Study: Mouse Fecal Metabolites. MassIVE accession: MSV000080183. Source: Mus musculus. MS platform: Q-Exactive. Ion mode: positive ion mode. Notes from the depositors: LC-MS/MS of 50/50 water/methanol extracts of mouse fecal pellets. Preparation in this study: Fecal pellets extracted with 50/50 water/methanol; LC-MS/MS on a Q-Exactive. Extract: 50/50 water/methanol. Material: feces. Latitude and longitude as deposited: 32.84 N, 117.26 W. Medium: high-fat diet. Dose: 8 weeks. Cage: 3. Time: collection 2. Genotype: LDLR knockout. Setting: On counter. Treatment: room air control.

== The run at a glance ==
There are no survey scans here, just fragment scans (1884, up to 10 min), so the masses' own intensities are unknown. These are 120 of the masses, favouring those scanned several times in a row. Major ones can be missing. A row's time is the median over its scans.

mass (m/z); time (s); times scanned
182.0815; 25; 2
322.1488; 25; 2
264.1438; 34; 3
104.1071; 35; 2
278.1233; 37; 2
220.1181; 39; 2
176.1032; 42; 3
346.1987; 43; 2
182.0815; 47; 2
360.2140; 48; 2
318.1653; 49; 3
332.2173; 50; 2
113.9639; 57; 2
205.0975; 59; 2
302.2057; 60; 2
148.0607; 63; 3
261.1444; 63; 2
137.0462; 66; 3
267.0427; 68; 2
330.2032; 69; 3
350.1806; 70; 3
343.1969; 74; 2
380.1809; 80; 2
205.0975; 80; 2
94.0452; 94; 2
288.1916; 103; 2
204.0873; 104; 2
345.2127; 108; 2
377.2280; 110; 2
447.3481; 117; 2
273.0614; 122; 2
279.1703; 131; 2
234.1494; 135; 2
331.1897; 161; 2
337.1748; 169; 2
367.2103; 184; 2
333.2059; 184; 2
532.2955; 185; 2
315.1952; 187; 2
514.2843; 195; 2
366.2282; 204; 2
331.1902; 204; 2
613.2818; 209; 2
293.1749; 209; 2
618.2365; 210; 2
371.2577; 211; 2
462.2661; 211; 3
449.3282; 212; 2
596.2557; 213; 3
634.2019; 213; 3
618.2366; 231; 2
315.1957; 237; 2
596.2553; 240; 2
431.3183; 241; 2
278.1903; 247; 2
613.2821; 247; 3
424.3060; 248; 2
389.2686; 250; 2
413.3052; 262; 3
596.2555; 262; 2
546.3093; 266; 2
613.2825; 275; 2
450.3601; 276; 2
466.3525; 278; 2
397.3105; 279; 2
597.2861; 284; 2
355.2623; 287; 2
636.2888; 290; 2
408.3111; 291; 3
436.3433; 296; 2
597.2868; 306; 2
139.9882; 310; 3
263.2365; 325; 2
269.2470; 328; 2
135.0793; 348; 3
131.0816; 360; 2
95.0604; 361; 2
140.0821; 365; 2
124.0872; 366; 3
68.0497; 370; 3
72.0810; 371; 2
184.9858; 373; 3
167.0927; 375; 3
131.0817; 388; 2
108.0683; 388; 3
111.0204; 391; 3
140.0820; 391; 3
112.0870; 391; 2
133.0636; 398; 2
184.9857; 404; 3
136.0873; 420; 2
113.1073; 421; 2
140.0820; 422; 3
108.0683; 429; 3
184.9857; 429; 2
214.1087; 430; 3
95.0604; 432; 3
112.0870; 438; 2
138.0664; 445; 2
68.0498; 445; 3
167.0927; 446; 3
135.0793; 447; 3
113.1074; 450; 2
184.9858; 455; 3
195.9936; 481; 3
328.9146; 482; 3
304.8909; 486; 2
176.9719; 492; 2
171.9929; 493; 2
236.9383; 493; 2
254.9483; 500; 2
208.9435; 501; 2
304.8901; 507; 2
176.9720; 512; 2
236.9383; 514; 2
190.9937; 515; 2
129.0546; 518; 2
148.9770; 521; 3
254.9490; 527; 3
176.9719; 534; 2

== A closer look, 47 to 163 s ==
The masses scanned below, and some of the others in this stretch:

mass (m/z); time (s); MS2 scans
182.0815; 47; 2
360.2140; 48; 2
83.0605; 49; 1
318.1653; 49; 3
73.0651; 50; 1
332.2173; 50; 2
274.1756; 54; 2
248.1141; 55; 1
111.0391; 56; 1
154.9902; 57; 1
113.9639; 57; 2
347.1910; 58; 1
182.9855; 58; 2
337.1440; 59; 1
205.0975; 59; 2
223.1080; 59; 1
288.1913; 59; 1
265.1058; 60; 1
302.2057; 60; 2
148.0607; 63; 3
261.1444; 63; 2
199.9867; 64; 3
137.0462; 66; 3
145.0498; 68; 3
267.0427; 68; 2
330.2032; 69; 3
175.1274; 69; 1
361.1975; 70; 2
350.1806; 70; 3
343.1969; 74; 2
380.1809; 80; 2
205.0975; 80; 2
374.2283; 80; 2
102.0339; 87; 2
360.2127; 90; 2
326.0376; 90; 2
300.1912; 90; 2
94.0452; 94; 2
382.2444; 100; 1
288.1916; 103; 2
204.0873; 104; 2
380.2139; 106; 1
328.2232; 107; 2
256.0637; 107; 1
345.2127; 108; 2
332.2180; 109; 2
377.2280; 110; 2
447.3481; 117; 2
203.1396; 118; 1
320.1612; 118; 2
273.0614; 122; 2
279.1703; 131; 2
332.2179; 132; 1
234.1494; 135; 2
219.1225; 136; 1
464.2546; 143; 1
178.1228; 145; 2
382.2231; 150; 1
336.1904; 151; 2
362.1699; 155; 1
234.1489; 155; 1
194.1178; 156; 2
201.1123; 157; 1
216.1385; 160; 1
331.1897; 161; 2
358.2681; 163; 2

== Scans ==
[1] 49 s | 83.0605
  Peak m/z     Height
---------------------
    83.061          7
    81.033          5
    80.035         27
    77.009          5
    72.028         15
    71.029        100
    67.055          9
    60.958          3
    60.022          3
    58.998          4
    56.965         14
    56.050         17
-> Composition C4H7N2+; not identified further. May be an in-source fragment. Much of the strong signal is not assigned to this ion.

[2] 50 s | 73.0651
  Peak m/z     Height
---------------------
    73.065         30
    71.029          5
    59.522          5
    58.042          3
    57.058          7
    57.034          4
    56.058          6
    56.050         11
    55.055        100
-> Likely formula C4H8O ([M+H]+, ion C4H9O+).
Candidates for C4H8O [M+H]+, with the chance of each: 2-methylpropanal, CC(C)C=O: 39%; Butanone, CCC(C)=O: 11%; other: 50%
Peak assignments: 55.055 C4H7+; 57.034 C3H5O+; 73.065 precursor

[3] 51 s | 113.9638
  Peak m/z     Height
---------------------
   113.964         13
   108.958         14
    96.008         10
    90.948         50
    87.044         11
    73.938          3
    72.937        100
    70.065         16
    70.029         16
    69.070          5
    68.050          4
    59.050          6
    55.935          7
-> Likely iron adduct ion: FeC2H4NO+.

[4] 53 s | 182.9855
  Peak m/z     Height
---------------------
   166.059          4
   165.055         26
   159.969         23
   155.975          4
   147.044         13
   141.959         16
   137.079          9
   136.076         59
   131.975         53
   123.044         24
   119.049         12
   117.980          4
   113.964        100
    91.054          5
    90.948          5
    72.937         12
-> Likely iron adduct ion: FeC5H7N2O2+.

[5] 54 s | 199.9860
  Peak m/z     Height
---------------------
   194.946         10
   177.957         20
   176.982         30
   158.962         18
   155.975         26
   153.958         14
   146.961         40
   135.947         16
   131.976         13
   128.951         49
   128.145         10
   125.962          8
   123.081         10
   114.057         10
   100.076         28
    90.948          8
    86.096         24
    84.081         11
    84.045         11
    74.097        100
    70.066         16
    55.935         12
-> Reads as inorganic or metal-containing ion. A better scan would help confirm this.

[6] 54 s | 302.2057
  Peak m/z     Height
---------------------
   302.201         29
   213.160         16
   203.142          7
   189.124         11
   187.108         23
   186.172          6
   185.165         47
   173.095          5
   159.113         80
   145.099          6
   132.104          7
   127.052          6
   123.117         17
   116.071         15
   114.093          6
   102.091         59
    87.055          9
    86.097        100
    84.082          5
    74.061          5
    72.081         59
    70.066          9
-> Tentatively Val-Ala-Ile, CCC(C)C(NC(=O)C(C)NC(=O)C(N)C(C)C)C(=O)O or a related isomer (C14H27N3O4, [M+H]+). Class: Polypeptides.
Peak assignments: 70.066 C4H8N+; 72.081 C4H10N+; 74.061 C3H8NO+; 84.082 C5H10N+; 86.097 C5H12N+; 87.055 C3H7N2O+; 102.091 C5H12NO+; 116.071 C5H10NO2+; 123.117 C9H15+; 159.113 C7H15N2O2+; 185.165 C10H21N2O+; 187.108 C8H15N2O3+; 189.124 C8H17N2O3+; 213.160 C11H21N2O2+

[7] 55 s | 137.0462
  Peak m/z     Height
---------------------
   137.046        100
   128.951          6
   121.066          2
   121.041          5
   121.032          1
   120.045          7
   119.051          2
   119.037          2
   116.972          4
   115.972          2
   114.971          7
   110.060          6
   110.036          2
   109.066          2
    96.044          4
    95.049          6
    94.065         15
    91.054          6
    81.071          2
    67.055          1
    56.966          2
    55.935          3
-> Likely formula C5H4N4O ([M+H]+, ion C5H5N4O+).

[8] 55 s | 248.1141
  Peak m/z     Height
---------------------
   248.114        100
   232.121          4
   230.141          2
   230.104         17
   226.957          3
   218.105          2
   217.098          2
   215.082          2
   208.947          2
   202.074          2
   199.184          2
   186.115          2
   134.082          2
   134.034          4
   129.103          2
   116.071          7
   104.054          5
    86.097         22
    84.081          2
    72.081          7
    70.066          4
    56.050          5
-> Likely formula C11H13N5O2 ([M+H]+, ion C11H14N5O2+).

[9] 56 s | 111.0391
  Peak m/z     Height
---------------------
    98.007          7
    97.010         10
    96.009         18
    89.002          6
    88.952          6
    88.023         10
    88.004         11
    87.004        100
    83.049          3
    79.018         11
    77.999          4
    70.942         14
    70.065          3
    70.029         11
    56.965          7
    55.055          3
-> No annotation.

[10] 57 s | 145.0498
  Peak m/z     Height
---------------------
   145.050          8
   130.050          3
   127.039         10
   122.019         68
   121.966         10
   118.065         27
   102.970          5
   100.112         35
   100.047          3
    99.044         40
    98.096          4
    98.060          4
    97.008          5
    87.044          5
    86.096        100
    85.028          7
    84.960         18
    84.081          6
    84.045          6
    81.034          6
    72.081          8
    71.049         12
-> Mass differences fit CH2O2 to 99.044, C2H2O3 to 71.049. Fragments with one fitting formula: 87.044 C4H7O2+, 85.028 C4H5O2+, 84.045 C4H6NO+.

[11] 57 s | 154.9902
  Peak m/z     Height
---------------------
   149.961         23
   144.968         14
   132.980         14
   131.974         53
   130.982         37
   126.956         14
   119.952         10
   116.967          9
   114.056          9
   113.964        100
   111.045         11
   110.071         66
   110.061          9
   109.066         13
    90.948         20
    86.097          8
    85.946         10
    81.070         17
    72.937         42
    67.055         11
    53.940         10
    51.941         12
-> Likely iron adduct ion: FeC4H7N2O+.

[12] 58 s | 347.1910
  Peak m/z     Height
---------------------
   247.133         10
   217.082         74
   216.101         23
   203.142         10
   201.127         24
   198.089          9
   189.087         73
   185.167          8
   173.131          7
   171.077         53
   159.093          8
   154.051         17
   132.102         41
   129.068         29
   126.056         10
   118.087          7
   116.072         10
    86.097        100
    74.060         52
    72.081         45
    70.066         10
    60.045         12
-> Likely formula C14H26N4O6 ([M+H]+, ion C14H27N4O6+).
Peak assignments: 60.045 C2H6NO+; 70.066 C4H8N+; 72.081 C4H10N+; 74.060 C3H8NO+; 86.097 C5H12N+; 118.087 C5H12NO2+; 126.056 C6H8NO2+; 132.102 C6H14NO2+; 171.077 C7H11N2O3+; 189.087 C7H13N2O4+; 201.127 C12H15N3+•; 217.082 C8H13N2O5+

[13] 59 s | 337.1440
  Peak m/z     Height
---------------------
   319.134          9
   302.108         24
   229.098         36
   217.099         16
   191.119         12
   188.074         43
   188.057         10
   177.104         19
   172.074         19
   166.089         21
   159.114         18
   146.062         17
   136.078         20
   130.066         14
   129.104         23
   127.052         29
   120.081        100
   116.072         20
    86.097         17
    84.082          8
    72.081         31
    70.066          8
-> Mass differences fit H2O + NH3 to 302.108. Fragments with one fitting formula: 120.081 C8H10N+, 86.097 C5H12N+, 84.082 C5H10N+, 72.081 C4H10N+, 70.066 C4H8N+.

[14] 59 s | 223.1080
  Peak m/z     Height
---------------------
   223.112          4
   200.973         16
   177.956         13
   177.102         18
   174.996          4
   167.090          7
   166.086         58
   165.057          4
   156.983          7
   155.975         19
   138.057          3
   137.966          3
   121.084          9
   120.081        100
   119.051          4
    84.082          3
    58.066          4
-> Likely Glycyl-phenylalanine, NCC(=O)NC(Cc1ccccc1)C(=O)O or a close isomer (C11H14N2O3, [M+H]+). Class: Carboxylic acids and derivatives.
Peak assignments: 120.081 C8H10N+; 166.086 C9H12NO2+; 177.102 C10H13N2O+

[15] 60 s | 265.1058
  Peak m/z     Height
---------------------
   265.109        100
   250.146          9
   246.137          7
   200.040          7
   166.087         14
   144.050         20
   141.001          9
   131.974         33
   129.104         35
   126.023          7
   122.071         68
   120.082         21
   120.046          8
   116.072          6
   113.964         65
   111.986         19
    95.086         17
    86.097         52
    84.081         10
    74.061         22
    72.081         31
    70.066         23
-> Fragments with one fitting formula: 95.086 C7H11+, 86.097 C5H12N+, 84.081 C5H10N+, 74.061 C3H8NO+, 72.081 C4H10N+, 70.066 C4H8N+.

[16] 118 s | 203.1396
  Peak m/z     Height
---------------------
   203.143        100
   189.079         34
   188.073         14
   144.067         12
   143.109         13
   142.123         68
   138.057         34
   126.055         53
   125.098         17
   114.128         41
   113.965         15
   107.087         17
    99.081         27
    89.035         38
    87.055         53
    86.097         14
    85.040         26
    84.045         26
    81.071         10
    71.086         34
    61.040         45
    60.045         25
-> [M+NH4]+ of C9H15NO3. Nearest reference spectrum prima-1, O=C1C2CCN(CC2)C1(CO)CO; the fit is partial, so an isomer is as likely. (Organoheterocyclic compounds > Quinuclidines).
Peak assignments: 60.045 C2H6NO+; 71.086 C5H11+; 81.071 C6H9+; 85.040 C3H5N2O+; 87.055 C3H7N2O+; 89.035 C2H5N2O2+; 99.081 C6H11O+; 114.128 C7H16N+; 142.123 C8H16NO+

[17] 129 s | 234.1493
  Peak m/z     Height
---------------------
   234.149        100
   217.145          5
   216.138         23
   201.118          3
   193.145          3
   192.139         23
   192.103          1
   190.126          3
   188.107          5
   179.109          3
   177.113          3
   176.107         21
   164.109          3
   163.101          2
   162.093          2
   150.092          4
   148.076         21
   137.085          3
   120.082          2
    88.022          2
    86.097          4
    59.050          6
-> Composition C14H20NO2+; not identified further.
Peak assignments: 59.050 C3H7O+; 86.097 C5H12N+; 120.082 C8H10N+; 148.076 C9H10NO+; 150.092 C9H12NO+; 176.107 C11H14NO+; 188.107 C12H14NO+; 192.103 C11H14NO2+; 192.139 C12H18NO+; 216.138 C14H18NO+; 217.145 C14H19NO+•; 234.149 precursor

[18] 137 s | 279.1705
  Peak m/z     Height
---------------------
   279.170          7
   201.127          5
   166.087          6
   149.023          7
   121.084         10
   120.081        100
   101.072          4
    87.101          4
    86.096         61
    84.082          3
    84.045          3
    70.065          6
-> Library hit: H-Leu-Phe-OH; C15H22N2O3; [M+H]+; c1cccc(CC(NC(=O)C(N)CC(C)C)C(=O)O)c1. Could also be H-Phe-Leu-OH (CC(C)CC(NC(=O)C(N)Cc1ccccc1)C(=O)O). (Organic acids and derivatives / Carboxylic acids and derivatives).
Peak assignments: 70.065 C4H8N+; 84.045 C4H6NO+; 84.082 C5H10N+; 86.096 C5H12N+; 101.072 C4H9N2O+; 120.081 C8H10N+; 149.023 C8H5O3+; 166.087 C9H12NO2+; 201.127 C14H17O+; 279.170 precursor

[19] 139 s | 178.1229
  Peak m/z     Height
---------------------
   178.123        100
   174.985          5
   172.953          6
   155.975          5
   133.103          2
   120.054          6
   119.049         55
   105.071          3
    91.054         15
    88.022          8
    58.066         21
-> Composition C11H16NO+; not identified further.
Candidates for C11H16NO [M]+, with the chance of each: (3-formylphenyl)methyl-trimethylazanium, C[N+](C)(C)Cc1cccc(C=O)c1: 28%; (2-formylphenyl)methyl-trimethylazanium, C[N+](C)(C)Cc1ccccc1C=O: 27%; trimethyl(phenacyl)azanium, C[N+](C)(C)CC(=O)c1ccccc1: 16%; (4-formylphenyl)methyl-trimethylazanium, C[N+](C)(C)Cc1ccc(C=O)cc1: 4%; other: 25%
Peak assignments: 58.066 C3H8N+; 91.054 C7H7+; 105.071 C8H9+; 119.049 C8H7O+; 178.123 precursor

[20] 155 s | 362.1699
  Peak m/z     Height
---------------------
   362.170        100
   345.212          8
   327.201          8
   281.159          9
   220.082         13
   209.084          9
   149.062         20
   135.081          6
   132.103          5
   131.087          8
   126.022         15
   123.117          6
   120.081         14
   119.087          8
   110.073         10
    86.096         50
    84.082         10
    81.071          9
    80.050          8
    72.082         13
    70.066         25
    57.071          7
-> Fragments with one fitting formula: 135.081 C9H11O+, 123.117 C9H15+, 120.081 C8H10N+, 86.096 C5H12N+, 84.082 C5H10N+, 81.071 C6H9+, 80.050 C5H6N+, 72.082 C4H10N+, 70.066 C4H8N+, 57.071 C4H9+.

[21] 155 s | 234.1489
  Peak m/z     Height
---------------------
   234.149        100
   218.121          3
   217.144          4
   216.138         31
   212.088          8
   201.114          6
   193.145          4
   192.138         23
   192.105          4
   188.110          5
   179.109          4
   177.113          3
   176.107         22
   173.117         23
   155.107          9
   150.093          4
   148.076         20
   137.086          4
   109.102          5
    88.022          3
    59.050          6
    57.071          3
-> Composition C14H20NO2+; not identified further.
Peak assignments: 57.071 C4H9+; 59.050 C3H7O+; 148.076 C9H10NO+; 155.107 C9H15O2+; 176.107 C11H14NO+; 192.138 C12H18NO+; 201.114 C13H15NO+•; 216.138 C14H18NO+; 234.149 precursor

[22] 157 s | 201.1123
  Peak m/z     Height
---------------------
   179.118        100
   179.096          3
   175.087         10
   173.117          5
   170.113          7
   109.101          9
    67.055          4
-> Best ion formula, uncertain: C10H17O4+. Much of the strong signal is not assigned to this ion.

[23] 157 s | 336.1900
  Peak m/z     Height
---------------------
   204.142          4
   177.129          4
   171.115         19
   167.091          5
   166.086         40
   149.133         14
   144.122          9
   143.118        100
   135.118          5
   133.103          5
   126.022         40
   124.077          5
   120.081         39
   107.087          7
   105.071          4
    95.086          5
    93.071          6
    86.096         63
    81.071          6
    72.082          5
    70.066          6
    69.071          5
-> Tentatively Gly-Leu-Phe, CC(C)CC(NC(=O)CN)C(=O)NC(Cc1ccccc1)C(=O)O or a related isomer (C17H25N3O4, [M+H]+).
Candidates for C17H25N3O4 [M+H]+, with the chance of each: Gly-Leu-Phe, CC(C)CC(NC(=O)CN)C(=O)NC(Cc1ccccc1)C(=O)O: 12%; Gly-Ile-Phe, CCC(C)C(NC(=O)CN)C(=O)NC(Cc1ccccc1)C(=O)O: 4%; other: 84%
Peak assignments: 69.071 C5H9+; 70.066 C4H8N+; 72.082 C4H10N+; 81.071 C6H9+; 86.096 C5H12N+; 93.071 C7H9+; 95.086 C7H11+; 105.071 C8H9+; 107.087 C8H11+; 120.081 C8H10N+; 143.118 C7H15N2O+; 149.133 C11H17+; 166.086 C9H12NO2+

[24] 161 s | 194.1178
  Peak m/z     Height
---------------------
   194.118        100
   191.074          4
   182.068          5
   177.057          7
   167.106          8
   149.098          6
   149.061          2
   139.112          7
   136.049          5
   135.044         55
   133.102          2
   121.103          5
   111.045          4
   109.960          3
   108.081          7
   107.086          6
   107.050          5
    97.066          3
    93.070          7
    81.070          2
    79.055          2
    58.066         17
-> Composition C11H16NO2+; not identified further.
Candidates for C11H16NO2 [M]+, with the chance of each: (4-carboxyphenyl)methyl-trimethylazanium, C[N+](C)(C)Cc1ccc(C(=O)O)cc1: 36%; other: 64%
Peak assignments: 58.066 C3H8N+; 93.070 C7H9+; 97.066 C6H9O+; 107.086 C8H11+; 108.081 C7H10N+; 135.044 C8H7O2+; 139.112 C9H15O+; 167.106 C10H15O2+; 194.118 precursor

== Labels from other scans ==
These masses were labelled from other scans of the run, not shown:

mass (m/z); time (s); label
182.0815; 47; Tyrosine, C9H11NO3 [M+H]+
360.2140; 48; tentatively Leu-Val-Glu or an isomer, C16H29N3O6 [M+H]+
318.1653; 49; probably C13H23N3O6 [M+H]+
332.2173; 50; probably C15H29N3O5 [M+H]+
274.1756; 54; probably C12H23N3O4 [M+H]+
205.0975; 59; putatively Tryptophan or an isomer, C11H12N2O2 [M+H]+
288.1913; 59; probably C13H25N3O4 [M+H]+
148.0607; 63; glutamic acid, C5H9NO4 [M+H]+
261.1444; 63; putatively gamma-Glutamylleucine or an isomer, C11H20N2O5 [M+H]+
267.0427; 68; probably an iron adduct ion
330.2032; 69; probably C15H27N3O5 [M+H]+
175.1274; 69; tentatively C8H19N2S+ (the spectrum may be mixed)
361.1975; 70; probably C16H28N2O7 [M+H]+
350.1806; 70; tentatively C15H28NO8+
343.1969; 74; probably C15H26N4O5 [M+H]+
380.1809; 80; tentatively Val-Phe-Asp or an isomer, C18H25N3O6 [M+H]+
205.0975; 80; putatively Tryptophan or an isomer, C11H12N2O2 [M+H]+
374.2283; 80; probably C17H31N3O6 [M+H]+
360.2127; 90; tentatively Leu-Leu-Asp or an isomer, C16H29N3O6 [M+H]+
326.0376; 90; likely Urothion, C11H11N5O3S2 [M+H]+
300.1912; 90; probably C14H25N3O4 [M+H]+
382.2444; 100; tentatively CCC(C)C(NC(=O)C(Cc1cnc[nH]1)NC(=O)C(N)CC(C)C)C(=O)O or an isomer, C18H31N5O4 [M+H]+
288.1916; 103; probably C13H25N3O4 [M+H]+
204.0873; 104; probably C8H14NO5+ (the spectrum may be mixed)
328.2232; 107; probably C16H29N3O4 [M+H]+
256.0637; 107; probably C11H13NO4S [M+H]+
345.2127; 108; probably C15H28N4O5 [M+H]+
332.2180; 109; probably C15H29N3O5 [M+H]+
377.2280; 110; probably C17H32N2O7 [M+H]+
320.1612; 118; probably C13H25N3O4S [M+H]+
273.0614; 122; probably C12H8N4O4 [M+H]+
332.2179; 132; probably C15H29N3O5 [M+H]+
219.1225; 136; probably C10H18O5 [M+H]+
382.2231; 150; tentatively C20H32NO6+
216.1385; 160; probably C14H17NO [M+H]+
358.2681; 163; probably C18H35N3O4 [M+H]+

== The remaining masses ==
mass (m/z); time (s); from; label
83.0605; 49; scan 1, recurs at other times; probably C4H7N2+ (the spectrum may be mixed) (perhaps background, or a peak's tail)
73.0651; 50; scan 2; probably C4H8O [M+H]+
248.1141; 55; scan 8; probably C11H13N5O2 [M+H]+
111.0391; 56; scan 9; unlabelled
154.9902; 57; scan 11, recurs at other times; probably an iron adduct ion (perhaps background, or a peak's tail)
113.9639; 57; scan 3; probably an iron adduct ion
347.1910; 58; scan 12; probably C14H26N4O6 [M+H]+
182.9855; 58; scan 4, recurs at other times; probably an iron adduct ion (perhaps background, or a peak's tail)
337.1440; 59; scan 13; unlabelled
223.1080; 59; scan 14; likely Glycyl-phenylalanine or an isomer, C11H14N2O3 [M+H]+
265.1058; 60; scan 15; unlabelled
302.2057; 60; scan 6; tentatively Val-Ala-Ile or an isomer, C14H27N3O4 [M+H]+
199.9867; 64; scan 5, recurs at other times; probably an inorganic or metal-containing ion (perhaps background, or a peak's tail)
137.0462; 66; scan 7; probably C5H4N4O [M+H]+
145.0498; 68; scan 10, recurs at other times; unlabelled (perhaps background, or a peak's tail)
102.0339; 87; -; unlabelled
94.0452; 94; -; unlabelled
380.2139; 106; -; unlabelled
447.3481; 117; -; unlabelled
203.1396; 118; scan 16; tentatively prima-1 or an isomer, C9H15NO3 [M+NH4]+
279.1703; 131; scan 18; putatively H-Leu-Phe-OH or an isomer, C15H22N2O3 [M+H]+
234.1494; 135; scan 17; C14H20NO2+
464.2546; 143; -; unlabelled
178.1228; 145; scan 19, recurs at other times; C11H16NO+ (perhaps background, or a peak's tail)
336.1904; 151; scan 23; tentatively Gly-Leu-Phe or an isomer, C17H25N3O4 [M+H]+
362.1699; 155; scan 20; unlabelled
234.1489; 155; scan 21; C14H20NO2+
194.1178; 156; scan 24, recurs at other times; C11H16NO2+ (perhaps background, or a peak's tail)
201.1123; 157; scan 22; tentatively C10H17O4+ (the spectrum may be mixed)
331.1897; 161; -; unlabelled